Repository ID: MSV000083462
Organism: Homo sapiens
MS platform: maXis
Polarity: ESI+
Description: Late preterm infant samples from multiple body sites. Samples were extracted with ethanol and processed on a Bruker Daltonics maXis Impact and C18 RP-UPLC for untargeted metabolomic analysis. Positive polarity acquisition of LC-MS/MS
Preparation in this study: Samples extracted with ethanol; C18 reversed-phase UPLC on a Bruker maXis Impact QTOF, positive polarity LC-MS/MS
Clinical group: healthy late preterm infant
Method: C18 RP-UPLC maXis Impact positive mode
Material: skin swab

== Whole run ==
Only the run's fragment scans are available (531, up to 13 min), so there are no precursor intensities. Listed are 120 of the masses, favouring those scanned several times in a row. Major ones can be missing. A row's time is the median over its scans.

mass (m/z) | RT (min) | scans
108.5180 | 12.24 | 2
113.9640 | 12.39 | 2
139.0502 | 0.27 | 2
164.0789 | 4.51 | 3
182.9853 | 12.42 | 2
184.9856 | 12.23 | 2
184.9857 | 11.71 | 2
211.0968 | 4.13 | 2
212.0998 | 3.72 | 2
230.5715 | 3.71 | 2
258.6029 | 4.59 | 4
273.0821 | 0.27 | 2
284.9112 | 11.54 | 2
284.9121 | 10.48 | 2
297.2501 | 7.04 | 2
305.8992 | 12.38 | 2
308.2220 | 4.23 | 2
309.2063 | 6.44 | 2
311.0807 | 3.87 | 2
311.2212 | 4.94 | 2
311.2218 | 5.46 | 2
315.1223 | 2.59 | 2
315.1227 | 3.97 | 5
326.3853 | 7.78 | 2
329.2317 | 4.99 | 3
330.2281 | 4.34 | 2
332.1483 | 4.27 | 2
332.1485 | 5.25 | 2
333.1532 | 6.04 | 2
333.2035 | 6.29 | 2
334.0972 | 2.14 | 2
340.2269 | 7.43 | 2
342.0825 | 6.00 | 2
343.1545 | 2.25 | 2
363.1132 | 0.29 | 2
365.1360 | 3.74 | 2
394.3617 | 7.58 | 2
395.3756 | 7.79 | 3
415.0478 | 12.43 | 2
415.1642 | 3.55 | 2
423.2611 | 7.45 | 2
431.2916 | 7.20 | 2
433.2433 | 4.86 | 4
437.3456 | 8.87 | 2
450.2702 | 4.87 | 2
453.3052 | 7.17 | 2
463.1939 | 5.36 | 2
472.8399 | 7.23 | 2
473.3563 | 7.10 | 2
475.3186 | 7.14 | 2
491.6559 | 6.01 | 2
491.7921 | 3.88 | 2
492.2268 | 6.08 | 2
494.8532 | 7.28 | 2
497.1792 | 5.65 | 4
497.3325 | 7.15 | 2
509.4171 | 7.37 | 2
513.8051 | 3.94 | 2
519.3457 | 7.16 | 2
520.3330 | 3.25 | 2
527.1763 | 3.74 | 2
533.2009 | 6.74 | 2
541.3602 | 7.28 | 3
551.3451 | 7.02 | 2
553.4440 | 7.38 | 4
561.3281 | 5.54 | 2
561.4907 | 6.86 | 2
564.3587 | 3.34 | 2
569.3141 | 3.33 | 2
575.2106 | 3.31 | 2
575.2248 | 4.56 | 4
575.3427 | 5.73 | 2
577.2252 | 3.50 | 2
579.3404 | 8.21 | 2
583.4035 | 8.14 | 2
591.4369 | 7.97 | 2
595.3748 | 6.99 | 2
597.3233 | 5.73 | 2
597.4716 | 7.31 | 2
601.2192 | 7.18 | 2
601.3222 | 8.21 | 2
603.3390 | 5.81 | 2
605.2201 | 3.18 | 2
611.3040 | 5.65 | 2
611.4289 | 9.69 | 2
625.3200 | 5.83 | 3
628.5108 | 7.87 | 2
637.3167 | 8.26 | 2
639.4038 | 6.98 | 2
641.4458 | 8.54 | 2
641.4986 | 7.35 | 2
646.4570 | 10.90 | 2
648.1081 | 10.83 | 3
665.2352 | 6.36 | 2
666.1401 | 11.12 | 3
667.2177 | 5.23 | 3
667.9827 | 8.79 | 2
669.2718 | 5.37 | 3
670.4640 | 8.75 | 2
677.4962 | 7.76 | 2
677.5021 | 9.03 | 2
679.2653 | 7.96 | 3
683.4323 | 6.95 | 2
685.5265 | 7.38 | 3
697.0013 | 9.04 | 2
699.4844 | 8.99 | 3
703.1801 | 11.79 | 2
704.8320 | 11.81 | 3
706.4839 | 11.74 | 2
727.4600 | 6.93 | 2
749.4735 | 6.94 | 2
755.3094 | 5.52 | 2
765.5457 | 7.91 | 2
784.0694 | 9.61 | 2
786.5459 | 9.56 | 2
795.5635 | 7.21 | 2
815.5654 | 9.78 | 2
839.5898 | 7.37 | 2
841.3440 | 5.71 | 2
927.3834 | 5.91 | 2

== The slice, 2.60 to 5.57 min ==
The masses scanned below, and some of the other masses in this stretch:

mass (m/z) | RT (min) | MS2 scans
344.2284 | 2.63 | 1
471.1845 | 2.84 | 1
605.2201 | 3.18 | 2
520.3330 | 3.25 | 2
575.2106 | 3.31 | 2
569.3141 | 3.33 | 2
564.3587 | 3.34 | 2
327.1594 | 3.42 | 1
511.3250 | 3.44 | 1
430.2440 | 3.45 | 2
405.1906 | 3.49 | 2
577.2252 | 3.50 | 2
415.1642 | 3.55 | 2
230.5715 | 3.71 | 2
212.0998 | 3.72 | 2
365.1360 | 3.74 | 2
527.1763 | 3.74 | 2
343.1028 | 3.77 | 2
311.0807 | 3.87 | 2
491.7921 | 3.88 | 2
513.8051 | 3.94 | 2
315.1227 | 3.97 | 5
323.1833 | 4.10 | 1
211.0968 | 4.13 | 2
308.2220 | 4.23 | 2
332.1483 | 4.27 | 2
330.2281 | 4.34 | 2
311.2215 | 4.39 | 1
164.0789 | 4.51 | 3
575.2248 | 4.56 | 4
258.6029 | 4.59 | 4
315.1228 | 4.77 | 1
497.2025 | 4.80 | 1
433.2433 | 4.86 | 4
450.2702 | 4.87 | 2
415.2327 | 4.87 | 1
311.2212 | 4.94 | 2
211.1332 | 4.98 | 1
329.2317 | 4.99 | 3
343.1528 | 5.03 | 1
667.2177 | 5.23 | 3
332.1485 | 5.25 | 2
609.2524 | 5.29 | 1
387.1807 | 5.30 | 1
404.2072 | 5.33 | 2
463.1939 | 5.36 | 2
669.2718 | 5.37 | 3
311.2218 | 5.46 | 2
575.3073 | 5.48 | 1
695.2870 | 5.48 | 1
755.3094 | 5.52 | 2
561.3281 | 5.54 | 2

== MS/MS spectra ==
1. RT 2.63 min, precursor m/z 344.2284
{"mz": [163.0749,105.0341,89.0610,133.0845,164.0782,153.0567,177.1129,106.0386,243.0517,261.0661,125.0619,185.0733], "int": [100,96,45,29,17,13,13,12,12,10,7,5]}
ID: heptaethylene glycol, OCCOCCOCCOCCOCCOCCOCCO; C14H30O8, [M+NH4]+. No standard was run.
Fragment ions: 89.0610 C4H9O2+ (piece *CCOCCO) | 105.0341 C7H5O+ | 133.0845 C6H13O3+ (piece *CCOCCOCCO) | 153.0567 C8H9O3+ | 163.0749 C10H11O2+ | 177.1129 C8H17O4+ (piece *CCOCCOCCOCCO)
Chance of each structure for C14H30O8 [M+NH4]+: 0.95 heptaethylene glycol, OCCOCCOCCOCCOCCOCCOCCO | 0.05 something else

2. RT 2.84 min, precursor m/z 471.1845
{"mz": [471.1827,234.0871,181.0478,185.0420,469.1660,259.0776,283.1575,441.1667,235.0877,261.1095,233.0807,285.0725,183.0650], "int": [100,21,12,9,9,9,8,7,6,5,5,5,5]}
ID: Ion C20H32NaO11+, likely [M+Na]+ of C20H32O11; structure open.
Fragment ions: 185.0420 C6H10NaO5+ | 261.1095 C13H18NaO4+ | 283.1575 C15H23O5+ loss of C5H9NaO6 | 471.1827 precursor
Chance of each structure for C20H32O11 [M+Na]+: 0.13 COc1cc(CCCO)cc(OC)c1OC(CO)COC1OC(CO)C(O)C(O)C1O (in silico) | 0.04 COc1cc(OC(CO)COC2OC(CO)C(O)C(O)C2O)c(OC)cc1CCCO | 0.83 something else

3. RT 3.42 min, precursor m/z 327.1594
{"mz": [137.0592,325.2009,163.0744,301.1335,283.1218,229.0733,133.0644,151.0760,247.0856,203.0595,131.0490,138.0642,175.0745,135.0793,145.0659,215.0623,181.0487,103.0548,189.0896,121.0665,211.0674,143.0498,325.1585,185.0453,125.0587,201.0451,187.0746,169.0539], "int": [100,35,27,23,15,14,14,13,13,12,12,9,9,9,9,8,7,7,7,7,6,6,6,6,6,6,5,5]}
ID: Ion formula C20H23O4+; adduct and structure open.
Fragment ions: 103.0548 C8H7+ | 121.0665 C8H9O+ | 125.0587 C7H9O2+ | 131.0490 C9H7O+ loss of C11H16O3 | 133.0644 C9H9O+ loss of C11H14O3 | 135.0793 C9H11O+ loss of C11H12O3 | 137.0592 C8H9O2+ loss of C12H14O2 | 143.0498 C10H7O+ loss of C10H16O3 | 145.0659 C10H9O+ loss of C10H14O3 | 151.0760 C9H11O2+ loss of C11H12O2 | 163.0744 C10H11O2+ loss of C10H12O2 | 175.0745 C11H11O2+ loss of C9H12O2 | 181.0487 C9H9O4+ loss of C11H14 | 187.0746 C12H11O2+ loss of C8H12O2 | 189.0896 C12H13O2+ loss of C8H10O2
Chance of each structure: 0.26 Secoisolariciresinol, COc1cc(CC(CO)C(CO)Cc2ccc(O)c(OC)c2)ccc1O as [M+H-2H2O]+ | 0.04 CC=Cc1cc(OC)c2c(c1)C(C)C(c1ccc(O)c(OC)c1)O2 as [M+H]+ | 0.70 something else

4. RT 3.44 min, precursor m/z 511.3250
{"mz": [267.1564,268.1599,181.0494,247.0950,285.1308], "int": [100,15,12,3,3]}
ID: Ion formula C26H48NaO8+; adduct and structure open.

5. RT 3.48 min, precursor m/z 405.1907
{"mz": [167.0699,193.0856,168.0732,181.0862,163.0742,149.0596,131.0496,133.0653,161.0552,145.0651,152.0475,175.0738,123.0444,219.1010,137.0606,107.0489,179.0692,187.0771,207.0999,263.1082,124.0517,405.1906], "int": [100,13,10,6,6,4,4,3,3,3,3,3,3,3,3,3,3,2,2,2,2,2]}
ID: Ion formula C22H29O7+; adduct and structure open.
Fragment ions: 131.0496 C9H7O+ | 149.0596 C9H9O2+ | 163.0742 C10H11O2+ | 167.0699 C9H11O3+ | 181.0862 C10H13O3+ | 193.0856 C11H13O3+ | 405.1906 precursor

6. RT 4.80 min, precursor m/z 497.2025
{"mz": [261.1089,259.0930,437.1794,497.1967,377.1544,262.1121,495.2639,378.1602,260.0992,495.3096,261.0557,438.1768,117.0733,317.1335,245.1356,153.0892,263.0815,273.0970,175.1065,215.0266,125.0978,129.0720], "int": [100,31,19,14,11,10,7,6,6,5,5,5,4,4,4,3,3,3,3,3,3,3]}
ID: Tentative composition C22H34NaO11+. This scan alone may not settle the call.
Fragment ions: 259.0930 C13H16NaO4+ | 261.1089 C13H18NaO4+ | 377.1544 C18H26NaO7+ loss of C4H8O4 | 437.1794 C20H30NaO9+ loss of C2H4O2 | 497.1967 precursor

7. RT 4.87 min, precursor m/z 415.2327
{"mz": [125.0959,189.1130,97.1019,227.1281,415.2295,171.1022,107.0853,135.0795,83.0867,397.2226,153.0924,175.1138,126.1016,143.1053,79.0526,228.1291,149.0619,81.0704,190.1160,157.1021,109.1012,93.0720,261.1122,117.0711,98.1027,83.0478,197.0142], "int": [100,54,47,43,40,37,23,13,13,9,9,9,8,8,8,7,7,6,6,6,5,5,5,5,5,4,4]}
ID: Tentative composition C21H35O8+.
Fragment ions: 79.0526 C6H7+ | 81.0704 C6H9+ | 83.0478 C5H7O+ | 83.0867 C6H11+ | 97.1019 C7H13+ | 107.0853 C8H11+ | 109.1012 C8H13+ | 117.0711 C9H9+ | 125.0959 C8H13O+ | 135.0795 C9H11O+ | 143.1053 C8H15O2+ | 149.0619 C9H9O2+ | 153.0924 C9H13O2+ | 157.1021 C12H13+ | 171.1022 C9H15O3+ | 175.1138 C12H15O+ | 189.1130 C9H17O4+ | 227.1281 C12H19O4+ loss of C9H16O4 | 397.2226 C21H33O7+ loss of H2O | 415.2295 precursor

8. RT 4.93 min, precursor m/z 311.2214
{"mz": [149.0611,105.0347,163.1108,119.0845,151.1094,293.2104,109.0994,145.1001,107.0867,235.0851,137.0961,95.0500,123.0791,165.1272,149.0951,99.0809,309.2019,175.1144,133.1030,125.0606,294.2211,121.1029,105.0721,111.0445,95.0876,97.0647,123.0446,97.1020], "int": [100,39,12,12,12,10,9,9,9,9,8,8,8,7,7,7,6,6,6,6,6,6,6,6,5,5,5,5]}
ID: Ion C18H31O4+, likely [M+H]+ of C18H30O4; structure open.
Fragment ions: 95.0500 C6H7O+ | 97.0647 C6H9O+ | 97.1020 C7H13+ | 99.0809 C6H11O+ | 105.0347 C7H5O+ | 107.0867 C8H11+ | 111.0445 C6H7O2+ | 119.0845 C9H11+ loss of C9H20O4 | 121.1029 C9H13+ loss of C9H18O4 | 123.0446 C7H7O2+ loss of C11H24O2 | 123.0791 C8H11O+ loss of C10H20O3 | 125.0606 C7H9O2+ loss of C11H22O2 | 133.1030 C10H13+ loss of C8H18O4 | 137.0961 C9H13O+ loss of C9H18O3 | 145.1001 C11H13+ | 149.0611 C9H9O2+ | 149.0951 C10H13O+ loss of C8H18O3 | 163.1108 C11H15O+ loss of C7H16O3 | 165.1272 C11H17O+ loss of C7H14O3 | 293.2104 C18H29O3+ loss of H2O

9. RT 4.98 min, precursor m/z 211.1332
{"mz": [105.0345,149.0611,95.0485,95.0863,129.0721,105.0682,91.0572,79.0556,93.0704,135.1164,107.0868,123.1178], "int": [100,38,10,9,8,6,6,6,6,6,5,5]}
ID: Ion C12H19O3+, likely [M+H]+ of C12H18O3; structure open.
Fragment ions: 79.0556 C6H7+ loss of C6H12O3 | 93.0704 C7H9+ loss of C5H10O3 | 95.0485 C6H7O+ loss of C6H12O2 | 95.0863 C7H11+ loss of C5H8O3 | 105.0345 C7H5O+ | 105.0682 C8H9+ loss of C4H10O3 | 107.0868 C8H11+ loss of C4H8O3 | 123.1178 C9H15+ loss of C3H4O3 | 135.1164 C10H15+ loss of C2H4O3 | 149.0611 C9H9O2+

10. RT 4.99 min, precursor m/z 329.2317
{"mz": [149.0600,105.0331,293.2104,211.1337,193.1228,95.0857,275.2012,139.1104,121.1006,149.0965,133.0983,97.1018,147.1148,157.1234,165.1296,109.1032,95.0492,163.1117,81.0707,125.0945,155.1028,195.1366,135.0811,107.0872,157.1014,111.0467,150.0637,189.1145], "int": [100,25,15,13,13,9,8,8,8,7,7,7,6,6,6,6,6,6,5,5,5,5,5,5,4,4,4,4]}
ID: Ion C18H33O5+, likely [M+H]+ of C18H32O5; structure open.
Fragment ions: 81.0707 C6H9+ | 95.0492 C6H7O+ | 95.0857 C7H11+ | 97.1018 C7H13+ | 105.0331 C7H5O+ | 107.0872 C8H11+ | 109.1032 C8H13+ | 121.1006 C9H13+ | 125.0945 C8H13O+ | 135.0811 C9H11O+ | 139.1104 C9H15O+ loss of C9H18O4 | 149.0600 C9H9O2+ | 149.0965 C10H13O+ | 157.1014 C12H13+ | 157.1234 C9H17O2+ loss of C9H16O3 | 163.1117 C11H15O+ | 165.1296 C11H17O+ loss of C7H16O4 | 189.1145 C9H17O4+ loss of C9H16O | 195.1366 C12H19O2+ loss of C6H14O3 | 211.1337 C12H19O3+ loss of C6H14O2 | 275.2012 C18H27O2+ loss of 3 H2O | 293.2104 C18H29O3+ loss of 2 H2O

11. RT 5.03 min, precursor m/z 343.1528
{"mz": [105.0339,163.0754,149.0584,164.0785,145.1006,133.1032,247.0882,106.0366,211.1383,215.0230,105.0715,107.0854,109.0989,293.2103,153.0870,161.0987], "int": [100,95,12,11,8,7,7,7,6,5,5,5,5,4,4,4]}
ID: Tentatively Di(propylene glycol) dibenzoate, CC(COCC(C)OC(=O)c1ccccc1)OC(=O)c1ccccc1 (C20H22O5, [M+H]+). Likely class: Benzene and substituted derivatives.
Fragment ions: 105.0339 C7H5O+ | 105.0715 C8H9+ | 107.0854 C8H11+ | 133.1032 C10H13+ | 145.1006 C11H13+ loss of C9H10O5 | 149.0584 C9H9O2+ loss of C11H14O3 | 163.0754 C10H11O2+ loss of C10H12O3
Chance of each structure for C20H22O5 [M+H]+: 0.59 Di(propylene glycol) dibenzoate, CC(COCC(C)OC(=O)c1ccccc1)OC(=O)c1ccccc1 | 0.11 2-(2-benzoyloxypropoxy)propyl benzoate, CC(COC(=O)c1ccccc1)OCC(C)OC(=O)c1ccccc1 | 0.10 3-(3-benzoyloxypropoxy)propyl benzoate, O=C(OCCCOCCCOC(=O)c1ccccc1)c1ccccc1 | 0.09 2-(1-benzoyloxypropan-2-yloxy)propyl benzoate, CC(COC(=O)c1ccccc1)OC(C)COC(=O)c1ccccc1 | 0.11 something else

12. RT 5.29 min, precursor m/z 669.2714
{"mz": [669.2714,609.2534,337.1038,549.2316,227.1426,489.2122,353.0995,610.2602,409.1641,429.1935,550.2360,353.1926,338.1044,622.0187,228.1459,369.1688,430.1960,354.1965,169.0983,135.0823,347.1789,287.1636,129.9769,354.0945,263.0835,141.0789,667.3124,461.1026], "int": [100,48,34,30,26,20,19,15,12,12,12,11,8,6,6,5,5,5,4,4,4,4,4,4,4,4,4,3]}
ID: Tentative composition C30H46NaO15+.
Fragment ions: 135.0823 C9H11O+ | 369.1688 C20H26NaO5+ | 409.1641 C15H30NaO11+ | 489.2122 C24H34NaO9+ loss of C6H12O6 | 609.2534 C28H42NaO13+ loss of C2H4O2 | 669.2714 precursor

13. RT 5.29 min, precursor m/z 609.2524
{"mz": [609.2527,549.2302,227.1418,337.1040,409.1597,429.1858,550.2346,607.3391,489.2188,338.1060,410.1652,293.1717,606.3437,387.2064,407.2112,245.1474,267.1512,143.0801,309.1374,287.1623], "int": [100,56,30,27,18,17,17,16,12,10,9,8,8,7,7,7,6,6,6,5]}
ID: Ion formula C28H42NaO13+; adduct and structure open. This scan alone may not settle the call.

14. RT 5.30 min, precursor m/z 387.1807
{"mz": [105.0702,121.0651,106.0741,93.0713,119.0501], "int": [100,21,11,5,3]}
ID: Tentatively Cc1ccc(C2OC3COC(c4ccc(C)cc4)OC3C(C(O)CO)O2)cc1 (C22H26O6, [M+H]+).
Fragment ions: 93.0713 C7H9+ | 105.0702 C8H9+ | 121.0651 C8H9O+
Chance of each structure for C22H26O6 [M+H]+: 0.51 Cc1ccc(C2OC3COC(c4ccc(C)cc4)OC3C(C(O)CO)O2)cc1 | 0.05 Cc1ccc(C2OCC(C3OC(c4ccc(C)cc4)OC3C(O)CO)O2)cc1 | 0.04 Cc1ccc(C2OCC(C(O)C(O)C3COC(c4ccc(C)cc4)O3)O2)cc1 | 0.40 something else

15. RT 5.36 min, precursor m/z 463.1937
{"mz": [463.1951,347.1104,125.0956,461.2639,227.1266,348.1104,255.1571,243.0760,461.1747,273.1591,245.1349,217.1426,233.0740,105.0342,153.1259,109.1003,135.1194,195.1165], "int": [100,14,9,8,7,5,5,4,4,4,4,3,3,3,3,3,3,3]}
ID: Tentative composition C22H32NaO9+. This scan alone may not settle the call.
Fragment ions: 105.0342 C7H5O+ | 217.1426 C11H21O4+ | 347.1104 C16H20NaO7+ loss of C6H12O2 | 463.1951 precursor

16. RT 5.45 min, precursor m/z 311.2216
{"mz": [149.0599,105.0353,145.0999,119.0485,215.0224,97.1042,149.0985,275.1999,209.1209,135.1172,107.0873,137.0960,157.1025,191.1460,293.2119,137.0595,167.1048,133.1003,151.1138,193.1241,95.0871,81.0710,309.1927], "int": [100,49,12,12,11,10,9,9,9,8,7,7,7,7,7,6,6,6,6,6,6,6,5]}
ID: Ion formula C18H31O4+; adduct and structure open. This scan alone may not settle the call.
Fragment ions: 81.0710 C6H9+ | 95.0871 C7H11+ | 105.0353 C7H5O+ | 107.0873 C8H11+ | 119.0485 C8H7O+ | 133.1003 C10H13+ loss of C8H18O4 | 135.1172 C10H15+ loss of C8H16O4 | 137.0595 C8H9O2+ loss of C10H22O2 | 137.0960 C9H13O+ loss of C9H18O3 | 145.0999 C11H13+ | 149.0599 C9H9O2+ | 151.1138 C10H15O+ loss of C8H16O3 | 157.1025 C12H13+ | 193.1241 C12H17O2+ loss of C6H14O2 | 275.1999 C18H27O2+ loss of 2 H2O | 293.2119 C18H29O3+ loss of H2O

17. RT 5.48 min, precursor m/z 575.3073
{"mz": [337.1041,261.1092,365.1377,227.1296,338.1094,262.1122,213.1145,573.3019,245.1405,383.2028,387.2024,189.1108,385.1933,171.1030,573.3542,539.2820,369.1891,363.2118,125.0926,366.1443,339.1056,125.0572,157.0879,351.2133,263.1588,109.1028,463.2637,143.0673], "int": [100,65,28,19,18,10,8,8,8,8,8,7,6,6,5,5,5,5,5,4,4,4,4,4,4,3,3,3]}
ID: Tentative composition C28H47O12+. This scan alone may not settle the call. Much of the strong signal is not assigned to this ion.

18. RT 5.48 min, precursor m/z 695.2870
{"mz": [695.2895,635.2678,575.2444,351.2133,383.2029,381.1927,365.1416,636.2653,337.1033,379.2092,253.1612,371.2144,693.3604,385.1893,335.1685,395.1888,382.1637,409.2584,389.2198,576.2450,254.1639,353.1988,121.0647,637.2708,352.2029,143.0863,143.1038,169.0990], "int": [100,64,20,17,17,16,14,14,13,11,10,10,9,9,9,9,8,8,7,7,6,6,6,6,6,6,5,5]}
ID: Ion C32H48NaO15+, likely [M+Na]+ of C32H48O15; structure open.
Fragment ions: 121.0647 C8H9O+ | 143.0863 C11H11+ | 253.1612 C18H21O+ | 353.1988 C19H29O6+ | 385.1893 C19H29O8+ | 635.2678 C30H44NaO13+ loss of C2H4O2 | 695.2895 precursor

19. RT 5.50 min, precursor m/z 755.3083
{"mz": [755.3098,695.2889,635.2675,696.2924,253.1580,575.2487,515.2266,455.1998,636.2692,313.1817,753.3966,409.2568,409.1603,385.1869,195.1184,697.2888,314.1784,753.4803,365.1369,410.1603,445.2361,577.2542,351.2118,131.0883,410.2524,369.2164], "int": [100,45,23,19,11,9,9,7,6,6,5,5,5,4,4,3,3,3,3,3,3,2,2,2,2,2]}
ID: Tentative composition C34H52NaO17+.
Fragment ions: 195.1184 C15H15+ | 455.1998 C24H32NaO7+ | 575.2487 C28H40NaO11+ loss of C6H12O6 | 695.2889 C32H48NaO15+ loss of C2H4O2 | 755.3098 precursor

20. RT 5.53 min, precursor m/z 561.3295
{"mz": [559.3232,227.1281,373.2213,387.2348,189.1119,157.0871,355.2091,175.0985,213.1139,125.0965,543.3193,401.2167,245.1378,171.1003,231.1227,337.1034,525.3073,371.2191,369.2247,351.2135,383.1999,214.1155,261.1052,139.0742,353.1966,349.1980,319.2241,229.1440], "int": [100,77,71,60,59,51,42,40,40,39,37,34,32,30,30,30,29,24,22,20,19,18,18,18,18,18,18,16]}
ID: Tentative composition C28H49O11+. This scan alone may not settle the call.
Fragment ions: 125.0965 C8H13O+ | 139.0742 C8H11O2+ | 157.0871 C8H13O3+ | 171.1003 C9H15O3+ | 175.0985 C8H15O4+ | 189.1119 C9H17O4+ | 213.1139 C11H17O4+ | 227.1281 C12H19O4+ | 229.1440 C12H21O4+ | 231.1227 C11H19O5+ | 245.1378 C12H21O5+ | 319.2241 C20H31O3+ | 351.2135 C20H31O5+ | 353.1966 C19H29O6+ | 355.2091 C19H31O6+ | 369.2247 C20H33O6+ loss of C8H16O5 | 373.2213 C19H33O7+ loss of C9H16O4 | 387.2348 C20H35O7+ loss of C8H14O4 | 401.2167 C20H33O8+ loss of C8H16O3 | 525.3073 C28H45O9+ loss of 2 H2O | 543.3193 C28H47O10+ loss of H2O

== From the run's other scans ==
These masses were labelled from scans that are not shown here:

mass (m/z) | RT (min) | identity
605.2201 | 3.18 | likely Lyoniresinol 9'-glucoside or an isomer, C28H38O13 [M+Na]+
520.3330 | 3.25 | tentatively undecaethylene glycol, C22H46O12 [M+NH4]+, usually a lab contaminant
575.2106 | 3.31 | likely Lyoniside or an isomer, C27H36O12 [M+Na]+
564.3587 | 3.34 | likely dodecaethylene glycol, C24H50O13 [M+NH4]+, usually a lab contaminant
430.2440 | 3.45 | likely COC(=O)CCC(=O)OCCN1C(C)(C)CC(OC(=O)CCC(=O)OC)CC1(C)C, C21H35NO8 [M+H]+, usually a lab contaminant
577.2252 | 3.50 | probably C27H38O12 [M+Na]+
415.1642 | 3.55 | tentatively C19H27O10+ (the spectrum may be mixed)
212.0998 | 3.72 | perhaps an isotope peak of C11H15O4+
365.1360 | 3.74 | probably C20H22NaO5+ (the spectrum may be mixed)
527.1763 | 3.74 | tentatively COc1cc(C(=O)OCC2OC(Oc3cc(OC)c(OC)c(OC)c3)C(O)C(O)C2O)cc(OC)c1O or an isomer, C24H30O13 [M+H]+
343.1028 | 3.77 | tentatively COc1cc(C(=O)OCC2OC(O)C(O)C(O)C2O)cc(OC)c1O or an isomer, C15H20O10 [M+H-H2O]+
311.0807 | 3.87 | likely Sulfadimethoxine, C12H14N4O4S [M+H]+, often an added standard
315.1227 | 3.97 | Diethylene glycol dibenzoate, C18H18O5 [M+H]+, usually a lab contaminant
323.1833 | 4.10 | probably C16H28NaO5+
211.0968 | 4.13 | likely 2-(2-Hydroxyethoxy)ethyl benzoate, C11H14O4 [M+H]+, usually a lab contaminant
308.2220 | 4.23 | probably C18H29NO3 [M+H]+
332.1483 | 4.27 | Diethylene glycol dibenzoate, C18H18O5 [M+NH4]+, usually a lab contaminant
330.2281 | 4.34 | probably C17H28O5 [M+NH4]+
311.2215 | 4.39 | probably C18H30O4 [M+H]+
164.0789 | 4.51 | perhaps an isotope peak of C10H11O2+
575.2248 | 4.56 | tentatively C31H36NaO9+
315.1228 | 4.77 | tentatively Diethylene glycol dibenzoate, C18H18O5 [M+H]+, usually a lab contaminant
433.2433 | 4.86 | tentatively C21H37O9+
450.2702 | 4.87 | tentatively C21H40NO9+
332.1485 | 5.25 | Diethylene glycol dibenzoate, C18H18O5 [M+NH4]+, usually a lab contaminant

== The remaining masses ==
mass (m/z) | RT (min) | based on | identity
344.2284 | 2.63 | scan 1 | heptaethylene glycol, C14H30O8 [M+NH4]+, usually a lab contaminant
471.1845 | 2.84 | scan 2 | probably C20H32O11 [M+Na]+
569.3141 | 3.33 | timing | probably [M+Na]+ of the molecule that gives 564.3587 (likely dodecaethylene glycol), usually a lab contaminant
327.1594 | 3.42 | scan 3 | C20H23O4+
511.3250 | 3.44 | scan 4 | C26H48NaO8+
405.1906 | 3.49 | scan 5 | C22H29O7+
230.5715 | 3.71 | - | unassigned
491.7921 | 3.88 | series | likely an ethoxylated polymer, in a series 44.026 Da apart in neutral mass
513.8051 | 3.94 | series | likely an ethoxylated polymer, in a series 44.026 Da apart in neutral mass
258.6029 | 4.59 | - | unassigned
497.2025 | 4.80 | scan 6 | tentatively C22H34NaO11+
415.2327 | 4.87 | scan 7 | tentatively C21H35O8+
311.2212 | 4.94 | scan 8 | probably C18H30O4 [M+H]+
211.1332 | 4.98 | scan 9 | probably C12H18O3 [M+H]+
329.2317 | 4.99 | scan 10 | probably C18H32O5 [M+H]+
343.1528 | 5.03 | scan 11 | tentatively Di(propylene glycol) dibenzoate, C20H22O5 [M+H]+, usually a lab contaminant
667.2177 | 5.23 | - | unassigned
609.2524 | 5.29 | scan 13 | probably C28H42NaO13+
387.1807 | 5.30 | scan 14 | tentatively Cc1ccc(C2OC3COC(c4ccc(C)cc4)OC3C(C(O)CO)O2)cc1, C22H26O6 [M+H]+
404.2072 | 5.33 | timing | probably [M+NH4]+ of the molecule that gives 387.1807 (C22H26O6)
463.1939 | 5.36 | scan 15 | tentatively C22H32NaO9+
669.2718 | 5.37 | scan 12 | tentatively C30H46NaO15+
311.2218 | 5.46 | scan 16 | probably C18H31O4+
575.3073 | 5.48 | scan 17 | tentatively C28H47O12+ (the spectrum may be mixed)
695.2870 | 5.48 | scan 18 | probably C32H48O15 [M+Na]+
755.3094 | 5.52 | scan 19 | tentatively C34H52NaO17+
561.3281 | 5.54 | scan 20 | tentatively C28H49O11+

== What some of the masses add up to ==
- At 3.34 min, 2 masses probably come from one molecule, likely dodecaethylene glycol (C24H50O13), usually a lab contaminant: 564.3587 [M+NH4]+ and 569.3141 [M+Na]+.
- At 5.30 min, 2 masses probably come from one molecule, tentatively Cc1ccc(C2OC3COC(c4ccc(C)cc4)OC3C(C(O)CO)O2)cc1 (C22H26O6): 387.1807 [M+H]+ and 404.2072 [M+NH4]+.